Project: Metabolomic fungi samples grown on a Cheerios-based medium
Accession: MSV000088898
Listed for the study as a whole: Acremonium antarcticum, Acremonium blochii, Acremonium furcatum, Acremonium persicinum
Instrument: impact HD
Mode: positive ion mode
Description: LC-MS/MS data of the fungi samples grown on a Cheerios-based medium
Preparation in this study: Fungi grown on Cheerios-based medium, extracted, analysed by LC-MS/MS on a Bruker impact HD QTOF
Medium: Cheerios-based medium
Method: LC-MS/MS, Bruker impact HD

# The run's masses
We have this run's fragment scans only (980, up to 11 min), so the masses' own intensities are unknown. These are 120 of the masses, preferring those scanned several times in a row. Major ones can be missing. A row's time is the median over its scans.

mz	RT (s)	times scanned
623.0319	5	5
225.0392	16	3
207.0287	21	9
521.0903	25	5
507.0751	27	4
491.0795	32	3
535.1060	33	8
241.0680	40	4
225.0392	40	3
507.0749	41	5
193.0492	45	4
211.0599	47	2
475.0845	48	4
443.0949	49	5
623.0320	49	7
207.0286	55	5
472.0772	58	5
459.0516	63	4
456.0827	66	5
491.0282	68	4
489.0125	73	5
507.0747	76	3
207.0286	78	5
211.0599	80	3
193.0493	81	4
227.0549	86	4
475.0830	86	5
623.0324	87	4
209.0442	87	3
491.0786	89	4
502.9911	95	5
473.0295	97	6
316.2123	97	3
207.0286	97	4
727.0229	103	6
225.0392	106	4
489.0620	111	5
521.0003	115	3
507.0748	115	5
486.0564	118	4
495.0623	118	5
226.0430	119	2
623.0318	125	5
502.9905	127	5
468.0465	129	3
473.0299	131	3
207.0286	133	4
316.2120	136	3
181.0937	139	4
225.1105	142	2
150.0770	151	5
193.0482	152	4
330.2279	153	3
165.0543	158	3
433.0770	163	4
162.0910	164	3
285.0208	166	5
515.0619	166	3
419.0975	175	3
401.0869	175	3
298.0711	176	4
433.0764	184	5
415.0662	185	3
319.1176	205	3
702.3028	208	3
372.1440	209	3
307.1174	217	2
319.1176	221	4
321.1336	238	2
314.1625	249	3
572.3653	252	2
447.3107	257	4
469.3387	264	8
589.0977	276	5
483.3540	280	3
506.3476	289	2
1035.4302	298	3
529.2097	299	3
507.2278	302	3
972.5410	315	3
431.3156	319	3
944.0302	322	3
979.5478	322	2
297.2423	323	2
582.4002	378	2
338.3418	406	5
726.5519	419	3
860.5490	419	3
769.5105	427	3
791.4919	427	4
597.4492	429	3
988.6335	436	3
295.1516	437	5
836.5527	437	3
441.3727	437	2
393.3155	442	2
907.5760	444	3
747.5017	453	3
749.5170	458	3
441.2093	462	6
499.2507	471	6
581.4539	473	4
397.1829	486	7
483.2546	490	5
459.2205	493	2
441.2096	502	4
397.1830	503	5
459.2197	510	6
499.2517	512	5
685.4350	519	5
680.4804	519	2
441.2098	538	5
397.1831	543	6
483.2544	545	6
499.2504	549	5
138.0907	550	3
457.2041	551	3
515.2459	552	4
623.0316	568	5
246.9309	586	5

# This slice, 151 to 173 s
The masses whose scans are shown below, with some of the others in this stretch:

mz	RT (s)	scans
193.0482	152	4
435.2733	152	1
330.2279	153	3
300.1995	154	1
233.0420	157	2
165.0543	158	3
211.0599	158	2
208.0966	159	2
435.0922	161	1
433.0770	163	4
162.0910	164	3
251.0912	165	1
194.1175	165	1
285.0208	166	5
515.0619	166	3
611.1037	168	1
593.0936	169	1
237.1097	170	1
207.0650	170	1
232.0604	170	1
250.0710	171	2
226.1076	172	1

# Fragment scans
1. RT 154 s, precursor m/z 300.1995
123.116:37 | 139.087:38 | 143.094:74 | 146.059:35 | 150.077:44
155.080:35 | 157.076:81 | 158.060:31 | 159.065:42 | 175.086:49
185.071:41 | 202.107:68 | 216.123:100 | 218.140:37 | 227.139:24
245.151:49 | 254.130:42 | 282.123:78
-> No annotation.

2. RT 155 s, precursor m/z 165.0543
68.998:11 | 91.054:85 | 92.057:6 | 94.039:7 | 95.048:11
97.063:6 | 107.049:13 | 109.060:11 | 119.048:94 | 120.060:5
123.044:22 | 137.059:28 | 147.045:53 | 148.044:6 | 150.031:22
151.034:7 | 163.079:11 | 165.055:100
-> Ion formula C9H9O3+; adduct and structure open. Confidence 1.00. Class: Cinnamic acids and derivatives.
Annotated peaks: 165.055 C9H9O3+ precursor | 150.031 C8H6O3+• | 137.059 C8H9O2+ (CO lost) | 123.044 C7H7O2+ (C2H2O lost) | 119.048 C8H7O+ (CH2O2 lost) | 107.049 C7H7O+ (C2H2O2 lost) | 95.048 C6H7O+ (C3H2O2 lost) | 91.054 C7H7+ (C2H2O3 lost) | 68.998 C3HO2+ (C6H8O lost)

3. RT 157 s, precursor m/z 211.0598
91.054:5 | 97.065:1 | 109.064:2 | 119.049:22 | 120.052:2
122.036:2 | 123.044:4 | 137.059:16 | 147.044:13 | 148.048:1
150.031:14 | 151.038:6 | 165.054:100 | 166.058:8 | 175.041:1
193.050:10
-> Ion C10H11O5+, likely [M+H]+ of C10H10O5; structure open. Confidence 1.00. Class: Benzene and substituted derivatives.
Annotated peaks: 193.050 C10H9O4+ (H2O lost) | 165.054 C9H9O3+ (CH2O2 lost) | 151.038 C8H7O3+ (C2H4O2 lost) | 150.031 C8H6O3+• | 147.044 C9H7O2+ (CH2O2 + H2O lost) | 137.059 C8H9O2+ (C2H2O3 lost) | 119.049 C8H7O+ (C2H4O4 lost) | 91.054 C7H7+

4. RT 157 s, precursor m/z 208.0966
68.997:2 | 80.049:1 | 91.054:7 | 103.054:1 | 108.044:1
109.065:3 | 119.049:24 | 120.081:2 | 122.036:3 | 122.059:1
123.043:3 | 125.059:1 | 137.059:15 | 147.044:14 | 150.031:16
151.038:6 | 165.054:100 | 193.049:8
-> Ion formula C11H14NO3+; adduct and structure open. Confidence 0.99.
Annotated peaks: 165.054 C9H9O3+ (C2H5N lost) | 151.038 C8H7O3+ (C3H7N lost) | 150.031 C8H6O3+• | 147.044 C9H7O2+ (C2H7NO lost) | 137.059 C8H9O2+ (C3H5NO lost) | 119.049 C8H7O+ (C3H7NO2 lost) | 91.054 C7H7+

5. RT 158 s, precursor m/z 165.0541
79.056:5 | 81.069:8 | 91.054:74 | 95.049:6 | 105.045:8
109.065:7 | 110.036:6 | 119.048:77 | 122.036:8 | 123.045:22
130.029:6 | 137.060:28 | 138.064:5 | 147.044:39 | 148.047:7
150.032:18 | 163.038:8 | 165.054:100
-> Ion formula C9H9O3+; adduct and structure open. Confidence 1.00. Class: Cinnamic acids and derivatives.
Annotated peaks: 165.054 C9H9O3+ precursor | 147.044 C9H7O2+ (H2O lost) | 122.036 C7H6O2+• | 119.048 C8H7O+ (CH2O2 lost) | 109.065 C7H9O+ (C2O2 lost) | 95.049 C6H7O+ (C3H2O2 lost) | 91.054 C7H7+ (C2H2O3 lost) | 81.069 C6H9+ (C3O3 lost)

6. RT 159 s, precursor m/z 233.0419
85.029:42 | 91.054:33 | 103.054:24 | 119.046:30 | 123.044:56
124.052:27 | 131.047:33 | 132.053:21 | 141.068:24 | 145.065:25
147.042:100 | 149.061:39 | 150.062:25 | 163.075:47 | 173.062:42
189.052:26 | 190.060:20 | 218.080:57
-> Comes out with scan 3, and the two masses fit one molecule, C10H10O5, as [M+H]+ there and [M+Na]+ here. That would make the ion C10H10NaO5+.

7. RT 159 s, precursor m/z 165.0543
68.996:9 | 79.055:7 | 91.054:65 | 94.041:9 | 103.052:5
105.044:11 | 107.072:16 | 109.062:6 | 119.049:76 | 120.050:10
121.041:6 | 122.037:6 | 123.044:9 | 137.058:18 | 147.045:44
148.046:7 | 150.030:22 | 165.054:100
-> Ion formula C9H9O3+; adduct and structure open. May be an in-source fragment. Confidence 0.97.
Annotated peaks: 165.054 C9H9O3+ precursor | 150.030 C8H6O3+• | 123.044 C7H7O2+ (C2H2O lost) | 119.049 C8H7O+ (CH2O2 lost) | 94.041 C6H6O+• | 91.054 C7H7+ (C2H2O3 lost) | 68.996 C3HO2+ (C6H8O lost)

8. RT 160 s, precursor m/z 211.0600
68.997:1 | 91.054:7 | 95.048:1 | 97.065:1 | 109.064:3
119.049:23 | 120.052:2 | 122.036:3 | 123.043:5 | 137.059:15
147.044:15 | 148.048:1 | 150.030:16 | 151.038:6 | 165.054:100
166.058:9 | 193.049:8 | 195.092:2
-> Ion C10H11O5+, likely [M+H]+ of C10H10O5; structure open. Confidence 1.00.
Annotated peaks: 193.049 C10H9O4+ (H2O lost) | 165.054 C9H9O3+ (CH2O2 lost) | 151.038 C8H7O3+ (C2H4O2 lost) | 150.030 C8H6O3+• | 147.044 C9H7O2+ (CH2O2 + H2O lost) | 137.059 C8H9O2+ (C2H2O3 lost) | 123.043 C7H7O2+ (C3H4O3 lost) | 119.049 C8H7O+ (C2H4O4 lost) | 91.054 C7H7+

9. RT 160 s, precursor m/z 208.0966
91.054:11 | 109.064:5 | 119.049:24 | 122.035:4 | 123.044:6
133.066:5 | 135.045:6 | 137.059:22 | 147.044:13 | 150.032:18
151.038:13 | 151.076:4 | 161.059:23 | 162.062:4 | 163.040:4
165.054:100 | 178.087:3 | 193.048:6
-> Ion formula C11H14NO3+; adduct and structure open. Confidence 0.99.
Annotated peaks: 165.054 C9H9O3+ (C2H5N lost) | 161.059 C10H9O2+ (CH5NO lost) | 151.038 C8H7O3+ (C3H7N lost) | 147.044 C9H7O2+ (C2H7NO lost) | 137.059 C8H9O2+ (C3H5NO lost) | 123.044 C7H7O2+ (C4H7NO lost) | 119.049 C8H7O+ (C3H7NO2 lost) | 109.064 C7H9O+ (C4H5NO2 lost) | 91.054 C7H7+

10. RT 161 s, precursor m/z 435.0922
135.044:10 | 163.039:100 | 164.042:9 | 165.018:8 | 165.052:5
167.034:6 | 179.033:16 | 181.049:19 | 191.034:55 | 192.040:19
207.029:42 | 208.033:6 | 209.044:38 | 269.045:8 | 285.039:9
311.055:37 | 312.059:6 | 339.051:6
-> Ion C20H19O11+, likely [M+H]+ of C20H18O11; structure open. Confidence 0.82.
Annotated peaks: 285.039 C15H9O6+ | 269.045 C15H9O5+ | 209.044 C10H9O5+ | 207.029 C10H7O5+ | 192.040 C10H8O4+• | 191.034 C10H7O4+ | 181.049 C9H9O4+ | 179.033 C9H7O4+ | 167.034 C8H7O4+ | 165.018 C8H5O4+ | 163.039 C9H7O3+ | 135.044 C8H7O2+

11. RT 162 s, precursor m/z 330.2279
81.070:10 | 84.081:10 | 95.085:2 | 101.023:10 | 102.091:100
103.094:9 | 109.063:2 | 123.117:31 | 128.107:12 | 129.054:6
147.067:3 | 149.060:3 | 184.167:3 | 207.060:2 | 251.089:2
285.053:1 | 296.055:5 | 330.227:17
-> Ion C17H32NO5+, likely [M+H]+ of C17H31NO5; structure open. Confidence 0.89. Class: Fatty Acyls.
Annotated peaks: 330.227 C17H32NO5+ precursor | 129.054 C6H9O3+ | 128.107 C7H14NO+ | 123.117 C9H15+ | 102.091 C5H12NO+ | 101.023 C4H5O3+ | 84.081 C5H10N+ | 81.070 C6H9+
Structure candidates for C17H31NO5 [M+H]+, most likely first: 20% CCOC(=O)CCC(=O)OC1CC(C)(C)N(CCO)C(C)(C)C1 (in silico) | 3% CCOC(=O)CCC(=O)OC(C)N1C(C)(C)CC(O)CC1(C)C | 77% none of these

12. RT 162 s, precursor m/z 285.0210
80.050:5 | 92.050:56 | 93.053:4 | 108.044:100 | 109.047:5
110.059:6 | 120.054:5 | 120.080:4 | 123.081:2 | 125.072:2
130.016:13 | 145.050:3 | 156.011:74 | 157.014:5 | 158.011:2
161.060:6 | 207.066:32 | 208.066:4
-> [M+H]+ of C10H9ClN4O2S. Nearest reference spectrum Sulfachloropyridazine, Nc1ccc(S(=O)(=O)Nc2ccc(Cl)nn2)cc1; the fit is partial, so an isomer is as likely. Belongs to Benzenoids / Benzene and substituted derivatives.
Annotated peaks: 156.011 C6H6NO2S+ | 130.016 C4H5ClN3+ | 108.044 C6H6NO+ | 92.050 C6H6N+ | 80.050 C5H6N+

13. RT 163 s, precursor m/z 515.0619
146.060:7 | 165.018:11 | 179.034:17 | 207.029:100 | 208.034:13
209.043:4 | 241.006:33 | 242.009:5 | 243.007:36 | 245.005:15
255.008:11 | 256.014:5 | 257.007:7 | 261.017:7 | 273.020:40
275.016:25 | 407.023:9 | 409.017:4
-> Formula only (level 4): C13H18ClF3N4O12, [M+H]+.
Annotated peaks: 409.017 C12H11ClFN4O9+ | 407.023 C9H13ClFN4O11+

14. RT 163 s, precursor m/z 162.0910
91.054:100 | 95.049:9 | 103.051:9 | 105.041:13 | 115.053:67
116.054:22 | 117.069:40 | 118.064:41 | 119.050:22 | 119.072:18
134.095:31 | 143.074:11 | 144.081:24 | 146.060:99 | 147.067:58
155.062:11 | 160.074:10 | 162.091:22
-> Ion formula C10H12NO+; adduct and structure open. Confidence 0.95.
Annotated peaks: 162.091 C10H12NO+ precursor | 147.067 C9H9NO+• | 146.060 C9H8NO+ (CH4 lost) | 144.081 C10H10N+ (H2O lost) | 134.095 C9H12N+ (CO lost) | 119.072 C8H9N+• | 118.064 C8H8N+ (C2H4O lost) | 117.069 C9H9+ (CH3NO lost) | 115.053 C9H7+ (CH5NO lost) | 95.049 C6H7O+ (C4H5N lost) | 91.054 C7H7+ (C3H5NO lost)

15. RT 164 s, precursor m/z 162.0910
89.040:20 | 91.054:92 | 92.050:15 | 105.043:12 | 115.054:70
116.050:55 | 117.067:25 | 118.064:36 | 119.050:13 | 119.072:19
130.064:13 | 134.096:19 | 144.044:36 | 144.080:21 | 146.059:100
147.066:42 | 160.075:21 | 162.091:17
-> Ion formula C10H12NO+; adduct and structure open. Confidence 0.95.
Annotated peaks: 162.091 C10H12NO+ precursor | 146.059 C9H8NO+ (CH4 lost) | 144.080 C10H10N+ (H2O lost) | 134.096 C9H12N+ (CO lost) | 119.072 C8H9N+• | 119.050 C8H7O+ (C2H5N lost) | 118.064 C8H8N+ (C2H4O lost) | 115.054 C9H7+ (CH5NO lost) | 92.050 C6H6N+ (C4H6O lost) | 91.054 C7H7+ (C3H5NO lost)

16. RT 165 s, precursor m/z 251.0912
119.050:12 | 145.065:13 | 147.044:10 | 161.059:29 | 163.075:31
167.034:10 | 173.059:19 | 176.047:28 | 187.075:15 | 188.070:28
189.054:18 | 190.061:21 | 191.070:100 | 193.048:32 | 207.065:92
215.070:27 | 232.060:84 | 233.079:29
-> Ion C13H15O5+, likely [M+H]+ of C13H14O5; structure open. Confidence 0.92.
Annotated peaks: 233.079 C13H13O4+ (H2O lost) | 215.070 C13H11O3+ (2 H2O lost) | 207.065 C11H11O4+ (C2H4O lost) | 193.048 C10H9O4+ (C3H6O lost) | 191.070 C11H11O3+ (C2H4O2 lost) | 190.061 C11H10O3+• | 189.054 C11H9O3+ (C2H6O2 lost) | 187.075 C12H11O2+ (CH2O2 + H2O lost) | 176.047 C10H8O3+• | 173.059 C11H9O2+ (C2H6O3 lost) | 167.034 C8H7O4+ (C5H8O lost) | 163.075 C10H11O2+ (C3H4O3 lost) | 161.059 C10H9O2+ (C3H6O3 lost) | 147.044 C9H7O2+ | 145.065 C10H9O+
Structure candidates for C13H14O5 [M+H]+, most likely first: 24% CC(=O)C1c2cc(O)cc(O)c2C(=O)CC1(C)O | 15% CC(=O)CC1(O)CC(=O)c2c(O)cc(O)cc2C1 | 8% azanigerone E, CC(O)CC1=CC2=CC(=O)C(C)(O)C(=O)C2=CO1 | 53% none of these

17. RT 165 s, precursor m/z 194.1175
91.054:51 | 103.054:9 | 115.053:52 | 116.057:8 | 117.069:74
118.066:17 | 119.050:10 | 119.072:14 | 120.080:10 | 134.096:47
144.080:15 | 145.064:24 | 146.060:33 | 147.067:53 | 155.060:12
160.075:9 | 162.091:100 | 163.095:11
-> Ion C11H16NO2+, likely [M+H]+ of C11H15NO2; structure open. Confidence 0.96.
Annotated peaks: 162.091 C10H12NO+ (CH4O lost) | 160.075 C10H10NO+ | 147.067 C9H9NO+• | 146.060 C9H8NO+ | 145.064 C10H9O+ | 144.080 C10H10N+ | 134.096 C9H12N+ (C2H4O2 lost) | 120.080 C8H10N+ (C3H6O2 lost) | 119.050 C8H7O+ (C3H9NO lost) | 117.069 C9H9+ (C2H7NO2 lost) | 115.053 C9H7+ | 103.054 C8H7+ (C3H9NO2 lost) | 91.054 C7H7+

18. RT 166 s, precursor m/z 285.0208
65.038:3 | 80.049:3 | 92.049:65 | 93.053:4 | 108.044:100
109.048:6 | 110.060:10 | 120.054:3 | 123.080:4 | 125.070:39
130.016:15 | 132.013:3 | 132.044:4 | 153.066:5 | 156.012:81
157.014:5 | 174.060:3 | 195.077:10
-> [M+H]+ of C10H9ClN4O2S. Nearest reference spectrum Sulfachloropyridazine, Nc1ccc(S(=O)(=O)Nc2ccc(Cl)nn2)cc1; the fit is partial, so an isomer is as likely.
Annotated peaks: 156.012 C6H6NO2S+ | 130.016 C4H5ClN3+ | 110.060 C6H8NO+ | 108.044 C6H6NO+ | 92.049 C6H6N+ | 80.049 C5H6N+ | 65.038 C5H5+

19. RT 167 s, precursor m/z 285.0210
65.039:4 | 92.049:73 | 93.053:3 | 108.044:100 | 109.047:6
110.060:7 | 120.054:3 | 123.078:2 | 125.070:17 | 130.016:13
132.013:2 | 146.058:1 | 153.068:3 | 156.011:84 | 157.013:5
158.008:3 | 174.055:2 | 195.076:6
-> Putatively Sulfachloropyridazine (C10H9ClN4O2S, [M+H]+): Nc1ccc(S(=O)(=O)Nc2ccc(Cl)nn2)cc1.
Annotated peaks: 156.011 C6H6NO2S+ from *S(=O)(=O)c1ccc(N)cc1 | 130.016 C4H5ClN3+ from *Nc1ccc(Cl)nn1 | 120.054 C6H6N3+ | 110.060 C6H8NO+ | 108.044 C6H6NO+ | 92.049 C6H6N+ from *c1ccc(N)cc1 | 65.039 C5H5+

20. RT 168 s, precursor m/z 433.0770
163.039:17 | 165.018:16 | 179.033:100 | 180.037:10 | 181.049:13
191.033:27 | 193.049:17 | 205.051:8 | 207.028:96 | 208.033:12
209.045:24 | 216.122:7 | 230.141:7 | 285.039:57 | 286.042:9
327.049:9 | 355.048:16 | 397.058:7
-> Ion formula C20H17O11+; adduct and structure open. Confidence 0.92.
Annotated peaks: 327.049 C17H11O7+ | 285.039 C15H9O6+ | 209.045 C10H9O5+ | 207.028 C10H7O5+ | 193.049 C10H9O4+ | 191.033 C10H7O4+ | 181.049 C9H9O4+ | 179.033 C9H7O4+ | 165.018 C8H5O4+ | 163.039 C9H7O3+

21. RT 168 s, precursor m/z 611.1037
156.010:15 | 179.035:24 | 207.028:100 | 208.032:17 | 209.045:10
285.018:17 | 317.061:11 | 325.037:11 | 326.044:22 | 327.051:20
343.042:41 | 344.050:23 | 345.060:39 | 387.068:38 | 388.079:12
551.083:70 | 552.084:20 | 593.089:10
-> C29H14F3N8O5+ fits the precursor's mass; [M+H]+ of C29H13F3N8O5. Structure not assigned.
Annotated peaks: 593.089 C29H12F3N8O4+ (H2O lost) | 207.028 C10H7O5+

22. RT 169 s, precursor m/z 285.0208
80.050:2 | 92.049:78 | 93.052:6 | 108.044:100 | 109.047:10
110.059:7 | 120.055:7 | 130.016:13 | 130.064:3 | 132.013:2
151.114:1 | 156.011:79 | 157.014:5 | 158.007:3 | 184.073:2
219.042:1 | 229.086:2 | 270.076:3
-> Level 2: Sulfachloropyridazine | C10H9ClN4O2S | [M+H]+ | Nc1ccc(S(=O)(=O)Nc2ccc(Cl)nn2)cc1. Belongs to Benzenoids / Benzene and substituted derivatives.
Annotated peaks: 156.011 C6H6NO2S+ from *S(=O)(=O)c1ccc(N)cc1 | 130.016 C4H5ClN3+ from *Nc1ccc(Cl)nn1 | 120.055 C6H6N3+ | 110.059 C6H8NO+ | 108.044 C6H6NO+ | 92.049 C6H6N+ from *c1ccc(N)cc1 | 80.050 C5H6N+

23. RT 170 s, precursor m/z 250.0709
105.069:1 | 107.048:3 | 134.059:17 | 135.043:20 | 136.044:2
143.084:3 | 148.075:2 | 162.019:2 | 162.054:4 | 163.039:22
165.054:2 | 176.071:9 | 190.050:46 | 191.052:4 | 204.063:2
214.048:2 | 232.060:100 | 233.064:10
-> Ion C12H12NO5+, likely [M+H]+ of C12H11NO5; structure open. Confidence 0.96.
Annotated peaks: 232.060 C12H10NO4+ (H2O lost) | 190.050 C10H8NO3+ (C2H4O2 lost) | 176.071 C10H10NO2+ (C2H2O3 lost) | 163.039 C9H7O3+ (C3H5NO2 lost) | 162.054 C9H8NO2+ (C3H4O3 lost) | 135.043 C8H7O2+ | 134.059 C8H8NO+

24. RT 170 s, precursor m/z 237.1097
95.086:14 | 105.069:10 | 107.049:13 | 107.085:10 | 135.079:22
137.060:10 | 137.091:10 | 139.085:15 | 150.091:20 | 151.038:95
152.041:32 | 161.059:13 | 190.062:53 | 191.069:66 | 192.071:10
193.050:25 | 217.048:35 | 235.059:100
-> Tentative composition C13H17O4+.

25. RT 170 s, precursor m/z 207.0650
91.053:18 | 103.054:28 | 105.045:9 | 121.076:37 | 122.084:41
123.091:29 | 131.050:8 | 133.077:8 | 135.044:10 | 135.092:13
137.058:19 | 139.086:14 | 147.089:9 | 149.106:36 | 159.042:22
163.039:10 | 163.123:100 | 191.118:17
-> Tentative composition C11H11O4+. Much of the strong signal is not assigned to this ion.

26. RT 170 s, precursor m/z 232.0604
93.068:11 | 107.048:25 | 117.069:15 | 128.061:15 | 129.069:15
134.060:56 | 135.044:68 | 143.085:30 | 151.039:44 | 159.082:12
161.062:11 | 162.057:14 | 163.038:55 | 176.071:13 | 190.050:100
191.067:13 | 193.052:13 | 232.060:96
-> Appears at about the same time as scan 23, and together they fit one molecule, C12H11NO5, as [M+H]+ there and [M+H-H2O]+ here. So this ion is probably C12H10NO4+.
Annotated peaks: 232.060 C12H10NO4+ precursor | 190.050 C10H8NO3+ (C2H2O lost) | 176.071 C10H10NO2+ (C2O2 lost) | 163.038 C9H7O3+ (C3H3NO lost) | 151.039 C8H7O3+ (C4H3NO lost) | 135.044 C8H7O2+ (C4H3NO2 lost) | 134.060 C8H8NO+ (C4H2O3 lost) | 129.069 C10H9+ | 128.061 C10H8+• | 117.069 C9H9+
Structure candidates for C12H9NO4 [M+H]+, most likely first: 22% CC(=O)Oc1ccc(N2C(=O)C=CC2=O)cc1 | 78% none of these

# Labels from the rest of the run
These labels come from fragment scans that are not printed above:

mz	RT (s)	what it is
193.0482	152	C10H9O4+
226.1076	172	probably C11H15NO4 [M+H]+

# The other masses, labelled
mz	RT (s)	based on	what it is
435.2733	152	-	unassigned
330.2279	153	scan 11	probably C17H31NO5 [M+H]+
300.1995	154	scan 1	unassigned
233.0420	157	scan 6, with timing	probably [M+Na]+ of the molecule that gives 211.0599 (C10H10O5)
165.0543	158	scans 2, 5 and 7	C9H9O3+
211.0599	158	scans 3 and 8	probably C10H10O5 [M+H]+
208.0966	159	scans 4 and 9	C11H14NO3+
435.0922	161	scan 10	probably C20H18O11 [M+H]+
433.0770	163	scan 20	C20H17O11+
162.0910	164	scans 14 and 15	C10H12NO+
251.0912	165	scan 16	probably C13H14O5 [M+H]+
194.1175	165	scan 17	probably C11H15NO2 [M+H]+
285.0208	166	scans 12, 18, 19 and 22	putatively Sulfachloropyridazine, C10H9ClN4O2S [M+H]+, often an added standard
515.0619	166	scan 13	probably C13H18ClF3N4O12 [M+H]+
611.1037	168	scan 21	probably C29H13F3N8O5 [M+H]+
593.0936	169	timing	probably [M+H-H2O]+ of the molecule that gives 611.1037 (C29H13F3N8O5)
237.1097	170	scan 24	tentatively C13H17O4+
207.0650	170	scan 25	tentatively C11H11O4+ (the spectrum may be mixed)
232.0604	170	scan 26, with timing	probably [M+H-H2O]+ of the molecule that gives 250.0710 (C12H11NO5)
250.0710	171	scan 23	probably C12H11NO5 [M+H]+

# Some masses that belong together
- At 158 s, 2 masses probably come from one molecule, C10H10O5: 211.0599 [M+H]+ and 233.0420 [M+Na]+.
- At 168 s, 2 masses probably come from one molecule, C29H13F3N8O5: 611.1037 [M+H]+ and 593.0936 [M+H-H2O]+.
- At 171 s, 2 masses probably come from one molecule, C12H11NO5: 250.0710 [M+H]+ and 232.0604 [M+H-H2O]+.